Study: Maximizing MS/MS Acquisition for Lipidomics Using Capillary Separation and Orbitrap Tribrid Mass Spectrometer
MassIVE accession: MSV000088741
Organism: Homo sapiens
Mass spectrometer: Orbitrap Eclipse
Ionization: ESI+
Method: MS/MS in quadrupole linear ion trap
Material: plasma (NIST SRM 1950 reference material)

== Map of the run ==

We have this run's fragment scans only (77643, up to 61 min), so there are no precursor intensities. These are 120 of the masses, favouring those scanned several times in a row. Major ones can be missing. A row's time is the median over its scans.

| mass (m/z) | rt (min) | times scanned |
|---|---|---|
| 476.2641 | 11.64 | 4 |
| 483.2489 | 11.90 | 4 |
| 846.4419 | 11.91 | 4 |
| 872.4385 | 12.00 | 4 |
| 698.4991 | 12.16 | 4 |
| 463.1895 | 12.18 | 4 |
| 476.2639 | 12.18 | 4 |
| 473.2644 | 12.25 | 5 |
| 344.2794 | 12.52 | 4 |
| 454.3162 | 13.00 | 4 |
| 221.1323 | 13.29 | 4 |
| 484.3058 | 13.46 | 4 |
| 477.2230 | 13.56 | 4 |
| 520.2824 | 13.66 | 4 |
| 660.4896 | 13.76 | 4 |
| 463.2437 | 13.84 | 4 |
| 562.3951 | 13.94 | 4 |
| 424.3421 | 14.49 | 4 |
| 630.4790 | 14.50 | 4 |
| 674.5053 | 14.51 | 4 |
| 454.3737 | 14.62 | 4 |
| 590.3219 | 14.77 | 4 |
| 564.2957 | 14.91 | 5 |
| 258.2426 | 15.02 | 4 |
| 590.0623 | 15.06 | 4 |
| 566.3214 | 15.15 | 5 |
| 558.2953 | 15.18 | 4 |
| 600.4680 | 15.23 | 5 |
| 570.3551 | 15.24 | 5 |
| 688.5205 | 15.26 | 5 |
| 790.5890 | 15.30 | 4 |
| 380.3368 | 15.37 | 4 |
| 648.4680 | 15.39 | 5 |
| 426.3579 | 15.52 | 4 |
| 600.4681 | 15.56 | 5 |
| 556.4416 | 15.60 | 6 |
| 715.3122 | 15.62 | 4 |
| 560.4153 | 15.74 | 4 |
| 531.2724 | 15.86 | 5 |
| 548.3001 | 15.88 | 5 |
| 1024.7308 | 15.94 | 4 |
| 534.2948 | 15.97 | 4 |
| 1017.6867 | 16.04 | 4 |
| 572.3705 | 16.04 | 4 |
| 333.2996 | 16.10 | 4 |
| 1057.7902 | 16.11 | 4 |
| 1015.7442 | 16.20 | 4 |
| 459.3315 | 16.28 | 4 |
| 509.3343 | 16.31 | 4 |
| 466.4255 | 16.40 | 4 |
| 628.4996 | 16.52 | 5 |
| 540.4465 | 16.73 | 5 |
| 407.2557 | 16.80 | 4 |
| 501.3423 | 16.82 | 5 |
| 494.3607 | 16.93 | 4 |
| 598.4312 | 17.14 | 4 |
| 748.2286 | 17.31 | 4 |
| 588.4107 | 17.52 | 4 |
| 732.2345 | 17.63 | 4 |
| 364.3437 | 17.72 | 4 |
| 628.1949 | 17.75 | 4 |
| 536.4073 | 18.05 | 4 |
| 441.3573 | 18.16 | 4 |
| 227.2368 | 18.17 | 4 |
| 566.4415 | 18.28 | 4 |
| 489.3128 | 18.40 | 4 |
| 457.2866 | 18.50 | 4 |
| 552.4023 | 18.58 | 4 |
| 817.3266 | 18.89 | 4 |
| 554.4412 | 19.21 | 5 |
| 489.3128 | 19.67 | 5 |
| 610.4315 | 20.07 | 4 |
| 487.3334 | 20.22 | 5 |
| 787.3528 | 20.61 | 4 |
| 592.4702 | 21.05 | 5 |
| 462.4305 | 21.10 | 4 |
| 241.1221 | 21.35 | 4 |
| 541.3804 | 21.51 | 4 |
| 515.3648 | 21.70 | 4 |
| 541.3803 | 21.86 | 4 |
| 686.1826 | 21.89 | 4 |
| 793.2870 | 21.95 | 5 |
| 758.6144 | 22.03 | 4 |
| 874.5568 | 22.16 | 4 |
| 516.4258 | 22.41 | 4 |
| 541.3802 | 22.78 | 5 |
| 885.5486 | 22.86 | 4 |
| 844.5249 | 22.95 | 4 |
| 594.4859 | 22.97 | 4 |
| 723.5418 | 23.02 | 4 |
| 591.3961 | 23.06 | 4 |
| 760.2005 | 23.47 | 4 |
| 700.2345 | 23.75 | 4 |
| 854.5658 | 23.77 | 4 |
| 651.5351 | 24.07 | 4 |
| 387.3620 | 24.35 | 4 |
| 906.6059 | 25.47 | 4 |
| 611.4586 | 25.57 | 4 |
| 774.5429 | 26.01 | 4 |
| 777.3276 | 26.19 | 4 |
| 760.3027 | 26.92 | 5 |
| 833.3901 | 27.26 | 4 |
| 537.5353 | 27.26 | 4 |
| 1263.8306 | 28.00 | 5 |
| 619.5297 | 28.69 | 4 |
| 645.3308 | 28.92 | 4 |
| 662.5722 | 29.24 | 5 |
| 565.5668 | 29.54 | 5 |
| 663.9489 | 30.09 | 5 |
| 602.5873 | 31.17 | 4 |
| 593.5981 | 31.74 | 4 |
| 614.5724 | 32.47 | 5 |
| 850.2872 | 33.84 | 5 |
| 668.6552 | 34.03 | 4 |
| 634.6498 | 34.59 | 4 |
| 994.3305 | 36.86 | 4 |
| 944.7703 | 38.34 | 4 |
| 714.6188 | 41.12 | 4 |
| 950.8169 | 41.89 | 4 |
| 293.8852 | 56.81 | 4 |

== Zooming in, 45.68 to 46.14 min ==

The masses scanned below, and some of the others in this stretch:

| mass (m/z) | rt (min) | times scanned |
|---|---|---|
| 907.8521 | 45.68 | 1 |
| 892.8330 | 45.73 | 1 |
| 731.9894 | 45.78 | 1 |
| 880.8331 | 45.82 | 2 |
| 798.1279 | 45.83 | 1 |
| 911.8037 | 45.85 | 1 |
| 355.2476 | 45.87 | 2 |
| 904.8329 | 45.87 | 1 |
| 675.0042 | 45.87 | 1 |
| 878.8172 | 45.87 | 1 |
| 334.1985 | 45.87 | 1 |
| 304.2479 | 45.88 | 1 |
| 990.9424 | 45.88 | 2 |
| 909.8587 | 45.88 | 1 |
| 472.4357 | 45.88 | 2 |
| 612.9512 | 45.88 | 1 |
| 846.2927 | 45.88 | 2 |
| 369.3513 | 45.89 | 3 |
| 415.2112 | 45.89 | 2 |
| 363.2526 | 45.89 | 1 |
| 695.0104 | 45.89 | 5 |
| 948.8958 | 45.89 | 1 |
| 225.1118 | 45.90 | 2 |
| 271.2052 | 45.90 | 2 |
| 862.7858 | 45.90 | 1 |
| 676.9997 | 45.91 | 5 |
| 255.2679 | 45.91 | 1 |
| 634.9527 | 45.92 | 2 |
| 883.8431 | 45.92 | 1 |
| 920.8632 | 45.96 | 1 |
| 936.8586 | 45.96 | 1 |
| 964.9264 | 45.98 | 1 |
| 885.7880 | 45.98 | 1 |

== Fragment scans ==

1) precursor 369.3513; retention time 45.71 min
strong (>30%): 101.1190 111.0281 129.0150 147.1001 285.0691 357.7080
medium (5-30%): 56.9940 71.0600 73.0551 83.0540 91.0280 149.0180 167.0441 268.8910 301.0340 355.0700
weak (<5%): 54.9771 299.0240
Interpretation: Tentative composition C27H45+. May be an in-source fragment. Much of the strong signal is not assigned to this ion.

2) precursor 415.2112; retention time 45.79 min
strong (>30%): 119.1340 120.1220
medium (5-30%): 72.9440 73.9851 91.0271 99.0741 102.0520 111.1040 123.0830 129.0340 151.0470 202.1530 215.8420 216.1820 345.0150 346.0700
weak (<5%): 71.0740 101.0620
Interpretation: Tentative composition C24H31O6+. This scan alone may not settle the call. Much of the strong signal is not assigned to this ion.

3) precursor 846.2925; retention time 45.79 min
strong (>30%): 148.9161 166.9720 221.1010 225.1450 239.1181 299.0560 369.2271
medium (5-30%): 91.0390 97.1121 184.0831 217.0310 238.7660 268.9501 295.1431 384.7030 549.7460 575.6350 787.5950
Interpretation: Not annotated.

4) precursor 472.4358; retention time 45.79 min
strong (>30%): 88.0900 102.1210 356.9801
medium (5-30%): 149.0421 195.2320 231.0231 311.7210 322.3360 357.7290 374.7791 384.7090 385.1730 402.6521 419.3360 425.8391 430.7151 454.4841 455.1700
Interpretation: Tentative composition C28H58NO4+. Much of the strong signal is not assigned to this ion.

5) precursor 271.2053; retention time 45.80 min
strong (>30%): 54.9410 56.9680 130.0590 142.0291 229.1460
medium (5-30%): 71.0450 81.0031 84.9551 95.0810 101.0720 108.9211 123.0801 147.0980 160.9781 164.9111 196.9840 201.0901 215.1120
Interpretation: Unknown.

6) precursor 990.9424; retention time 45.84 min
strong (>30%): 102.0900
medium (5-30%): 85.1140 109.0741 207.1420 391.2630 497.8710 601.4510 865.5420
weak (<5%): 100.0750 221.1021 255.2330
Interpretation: Tentative composition C63H124NO6+.

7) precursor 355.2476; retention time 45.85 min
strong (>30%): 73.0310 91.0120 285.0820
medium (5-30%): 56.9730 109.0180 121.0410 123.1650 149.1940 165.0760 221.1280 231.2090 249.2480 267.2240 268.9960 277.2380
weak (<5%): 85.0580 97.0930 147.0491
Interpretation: Tentative composition C20H35O5+. Another ion of the same compound would help confirm this. Much of the strong signal is not assigned to this ion.

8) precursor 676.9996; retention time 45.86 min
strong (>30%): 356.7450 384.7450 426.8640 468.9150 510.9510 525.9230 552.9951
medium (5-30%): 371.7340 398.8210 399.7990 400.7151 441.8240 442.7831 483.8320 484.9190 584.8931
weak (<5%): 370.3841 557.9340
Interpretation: Reads as inorganic or metal-containing ion. (p = 0.65)

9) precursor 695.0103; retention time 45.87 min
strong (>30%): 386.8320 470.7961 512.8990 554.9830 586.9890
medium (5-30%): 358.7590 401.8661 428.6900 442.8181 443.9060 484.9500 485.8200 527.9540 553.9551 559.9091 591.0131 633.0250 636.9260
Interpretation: Reads as inorganic or metal-containing ion. (p = 0.65)

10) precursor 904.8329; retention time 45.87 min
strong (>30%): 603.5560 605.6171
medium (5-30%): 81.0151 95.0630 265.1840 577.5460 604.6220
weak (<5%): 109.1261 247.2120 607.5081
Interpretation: Tentative composition C57H110NO6+.

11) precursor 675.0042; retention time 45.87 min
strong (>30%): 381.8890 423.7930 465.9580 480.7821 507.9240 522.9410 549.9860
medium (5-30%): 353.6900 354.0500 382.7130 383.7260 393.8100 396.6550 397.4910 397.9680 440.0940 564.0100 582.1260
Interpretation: Reads as inorganic or metal-containing ion. (p = 0.65)

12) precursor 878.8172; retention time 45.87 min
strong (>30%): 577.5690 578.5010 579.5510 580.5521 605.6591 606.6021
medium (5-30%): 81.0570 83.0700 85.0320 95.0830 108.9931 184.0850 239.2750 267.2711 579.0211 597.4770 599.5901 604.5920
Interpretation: Tentative composition C55H108NO6+.

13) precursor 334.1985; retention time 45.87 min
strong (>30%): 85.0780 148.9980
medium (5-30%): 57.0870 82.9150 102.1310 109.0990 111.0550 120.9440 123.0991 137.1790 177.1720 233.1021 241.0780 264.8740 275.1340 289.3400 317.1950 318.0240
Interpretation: Unknown.

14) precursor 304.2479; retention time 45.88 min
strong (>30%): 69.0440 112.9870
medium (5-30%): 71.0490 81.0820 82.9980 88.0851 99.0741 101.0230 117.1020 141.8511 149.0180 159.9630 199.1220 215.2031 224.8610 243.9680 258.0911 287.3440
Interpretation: Not annotated.

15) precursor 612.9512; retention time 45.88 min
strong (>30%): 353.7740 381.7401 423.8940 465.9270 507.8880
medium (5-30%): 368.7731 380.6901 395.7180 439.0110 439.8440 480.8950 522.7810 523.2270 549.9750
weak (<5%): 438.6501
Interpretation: Reads as inorganic or metal-containing ion. (p = 0.65)

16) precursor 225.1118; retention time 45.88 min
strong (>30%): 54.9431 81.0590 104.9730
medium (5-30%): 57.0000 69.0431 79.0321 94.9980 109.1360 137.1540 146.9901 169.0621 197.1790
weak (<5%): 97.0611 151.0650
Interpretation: Ion formula C12H17O4+; adduct and structure open. This scan alone may not settle the call.

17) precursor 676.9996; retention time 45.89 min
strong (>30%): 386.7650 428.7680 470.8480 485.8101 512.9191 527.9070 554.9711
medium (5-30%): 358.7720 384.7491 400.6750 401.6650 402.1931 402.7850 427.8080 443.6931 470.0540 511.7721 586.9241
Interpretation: Reads as inorganic or metal-containing ion. (p = 0.65)

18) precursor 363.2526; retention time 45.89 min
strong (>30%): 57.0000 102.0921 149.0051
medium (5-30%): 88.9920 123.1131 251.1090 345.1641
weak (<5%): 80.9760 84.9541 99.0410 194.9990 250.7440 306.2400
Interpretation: Ion formula C22H35O4+; adduct and structure open. This scan alone may not settle the call. Much of the strong signal is not assigned to this ion.

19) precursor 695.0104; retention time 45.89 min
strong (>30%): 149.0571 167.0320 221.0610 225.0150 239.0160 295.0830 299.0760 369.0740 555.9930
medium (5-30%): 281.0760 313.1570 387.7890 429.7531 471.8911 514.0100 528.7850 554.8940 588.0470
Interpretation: Reads as inorganic or metal-containing ion. This scan alone may not settle the call. (p = 0.78)

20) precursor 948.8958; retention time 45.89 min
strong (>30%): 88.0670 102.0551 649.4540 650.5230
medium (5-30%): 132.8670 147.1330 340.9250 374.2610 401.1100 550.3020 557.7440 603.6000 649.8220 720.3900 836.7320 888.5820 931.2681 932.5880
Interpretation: Tentative composition C60H118NO6+. Much of the strong signal is not assigned to this ion.

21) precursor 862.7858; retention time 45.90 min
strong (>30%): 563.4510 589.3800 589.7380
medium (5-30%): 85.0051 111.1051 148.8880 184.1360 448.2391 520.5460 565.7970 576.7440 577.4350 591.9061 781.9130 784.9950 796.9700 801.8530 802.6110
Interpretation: Tentative composition C54H104NO6+. Much of the strong signal is not assigned to this ion.

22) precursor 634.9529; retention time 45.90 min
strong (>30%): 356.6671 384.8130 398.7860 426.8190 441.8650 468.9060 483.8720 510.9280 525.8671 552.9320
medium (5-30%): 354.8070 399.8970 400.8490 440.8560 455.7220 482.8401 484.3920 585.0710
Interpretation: Reads as inorganic or metal-containing ion. (p = 0.65)

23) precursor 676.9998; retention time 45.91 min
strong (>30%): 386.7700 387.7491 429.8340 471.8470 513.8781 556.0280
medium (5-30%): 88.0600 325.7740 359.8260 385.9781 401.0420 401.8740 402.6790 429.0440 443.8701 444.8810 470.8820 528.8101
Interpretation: Reads as inorganic or metal-containing ion. (p = 0.65)

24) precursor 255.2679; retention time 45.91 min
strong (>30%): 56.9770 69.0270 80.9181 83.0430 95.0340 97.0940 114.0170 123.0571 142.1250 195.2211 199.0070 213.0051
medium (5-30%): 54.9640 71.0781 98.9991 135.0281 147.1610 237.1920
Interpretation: Unknown.

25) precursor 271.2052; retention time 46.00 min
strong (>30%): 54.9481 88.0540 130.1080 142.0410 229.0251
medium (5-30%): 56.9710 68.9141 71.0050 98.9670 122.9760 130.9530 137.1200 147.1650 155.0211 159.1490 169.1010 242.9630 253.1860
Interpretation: Unknown.

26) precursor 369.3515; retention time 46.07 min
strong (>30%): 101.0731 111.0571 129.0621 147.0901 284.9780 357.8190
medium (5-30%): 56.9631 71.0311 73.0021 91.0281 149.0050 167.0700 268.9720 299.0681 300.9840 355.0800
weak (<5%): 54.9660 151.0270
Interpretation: Tentative composition C27H45+. May be an in-source fragment. Much of the strong signal is not assigned to this ion.

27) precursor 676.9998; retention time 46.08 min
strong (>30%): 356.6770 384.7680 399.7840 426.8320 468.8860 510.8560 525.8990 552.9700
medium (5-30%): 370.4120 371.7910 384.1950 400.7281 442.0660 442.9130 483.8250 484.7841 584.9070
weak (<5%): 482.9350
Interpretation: Reads as inorganic or metal-containing ion. (p = 0.65)

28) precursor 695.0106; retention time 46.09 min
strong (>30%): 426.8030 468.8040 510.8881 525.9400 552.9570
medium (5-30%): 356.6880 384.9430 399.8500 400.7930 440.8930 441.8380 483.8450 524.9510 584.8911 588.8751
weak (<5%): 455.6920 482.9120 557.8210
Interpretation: Reads as inorganic or metal-containing ion. (p = 0.65)

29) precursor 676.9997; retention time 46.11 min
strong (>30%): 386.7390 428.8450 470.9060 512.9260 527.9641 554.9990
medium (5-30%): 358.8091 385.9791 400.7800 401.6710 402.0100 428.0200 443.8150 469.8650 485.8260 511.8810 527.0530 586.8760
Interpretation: Reads as inorganic or metal-containing ion. (p = 0.65)

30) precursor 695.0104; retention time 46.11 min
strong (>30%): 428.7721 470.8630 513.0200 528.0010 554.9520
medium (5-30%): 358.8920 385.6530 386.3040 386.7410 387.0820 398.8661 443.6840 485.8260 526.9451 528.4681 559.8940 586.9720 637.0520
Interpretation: Reads as inorganic or metal-containing ion. (p = 0.65)

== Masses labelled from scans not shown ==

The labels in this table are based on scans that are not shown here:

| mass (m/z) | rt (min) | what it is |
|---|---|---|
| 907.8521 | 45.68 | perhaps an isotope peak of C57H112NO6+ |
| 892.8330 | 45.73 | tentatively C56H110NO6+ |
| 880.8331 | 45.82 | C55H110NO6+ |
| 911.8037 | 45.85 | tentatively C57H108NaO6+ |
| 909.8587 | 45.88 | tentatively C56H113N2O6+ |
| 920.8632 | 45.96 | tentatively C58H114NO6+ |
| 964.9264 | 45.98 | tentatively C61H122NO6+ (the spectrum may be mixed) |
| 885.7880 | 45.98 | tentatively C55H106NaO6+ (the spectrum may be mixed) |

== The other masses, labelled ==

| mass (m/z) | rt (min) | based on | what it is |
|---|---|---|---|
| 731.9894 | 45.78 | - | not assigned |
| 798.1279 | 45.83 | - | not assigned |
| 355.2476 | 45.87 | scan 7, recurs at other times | tentatively C20H35O5+ (the spectrum may be mixed) (perhaps background, or a peak's tail) |
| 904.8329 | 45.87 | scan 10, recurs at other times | tentatively C57H110NO6+ (perhaps background, or a peak's tail) |
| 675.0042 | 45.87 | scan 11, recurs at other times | probably an inorganic or metal-containing ion (perhaps background, or a peak's tail) |
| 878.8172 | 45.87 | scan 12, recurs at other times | tentatively C55H108NO6+ (perhaps background, or a peak's tail) |
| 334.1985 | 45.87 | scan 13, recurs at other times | not assigned (perhaps background, or a peak's tail) |
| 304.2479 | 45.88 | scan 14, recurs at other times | not assigned (perhaps background, or a peak's tail) |
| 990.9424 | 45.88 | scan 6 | tentatively C63H124NO6+ |
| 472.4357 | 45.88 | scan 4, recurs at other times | tentatively C28H58NO4+ (the spectrum may be mixed) (perhaps background, or a peak's tail) |
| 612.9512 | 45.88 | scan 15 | probably an inorganic or metal-containing ion |
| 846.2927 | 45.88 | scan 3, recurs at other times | not assigned (perhaps background, or a peak's tail) |
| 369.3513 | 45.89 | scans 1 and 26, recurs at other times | tentatively C27H45+ (the spectrum may be mixed) (perhaps background, or a peak's tail) |
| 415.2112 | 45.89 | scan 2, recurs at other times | tentatively C24H31O6+ (the spectrum may be mixed) (perhaps background, or a peak's tail) |
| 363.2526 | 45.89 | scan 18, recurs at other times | probably C22H35O4+ (the spectrum may be mixed) (perhaps background, or a peak's tail) |
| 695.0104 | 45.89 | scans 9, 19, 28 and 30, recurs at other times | probably an inorganic or metal-containing ion (perhaps background, or a peak's tail) |
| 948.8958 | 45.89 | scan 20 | tentatively C60H118NO6+ (the spectrum may be mixed) |
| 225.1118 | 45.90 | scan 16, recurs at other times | probably C12H17O4+ (perhaps background, or a peak's tail) |
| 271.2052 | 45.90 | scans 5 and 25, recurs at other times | not assigned (perhaps background, or a peak's tail) |
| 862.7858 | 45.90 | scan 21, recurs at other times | tentatively C54H104NO6+ (the spectrum may be mixed) (perhaps background, or a peak's tail) |
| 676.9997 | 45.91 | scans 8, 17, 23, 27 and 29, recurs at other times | probably an inorganic or metal-containing ion (perhaps background, or a peak's tail) |
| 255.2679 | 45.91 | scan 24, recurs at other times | not assigned (perhaps background, or a peak's tail) |
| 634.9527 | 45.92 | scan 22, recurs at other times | probably an inorganic or metal-containing ion (perhaps background, or a peak's tail) |
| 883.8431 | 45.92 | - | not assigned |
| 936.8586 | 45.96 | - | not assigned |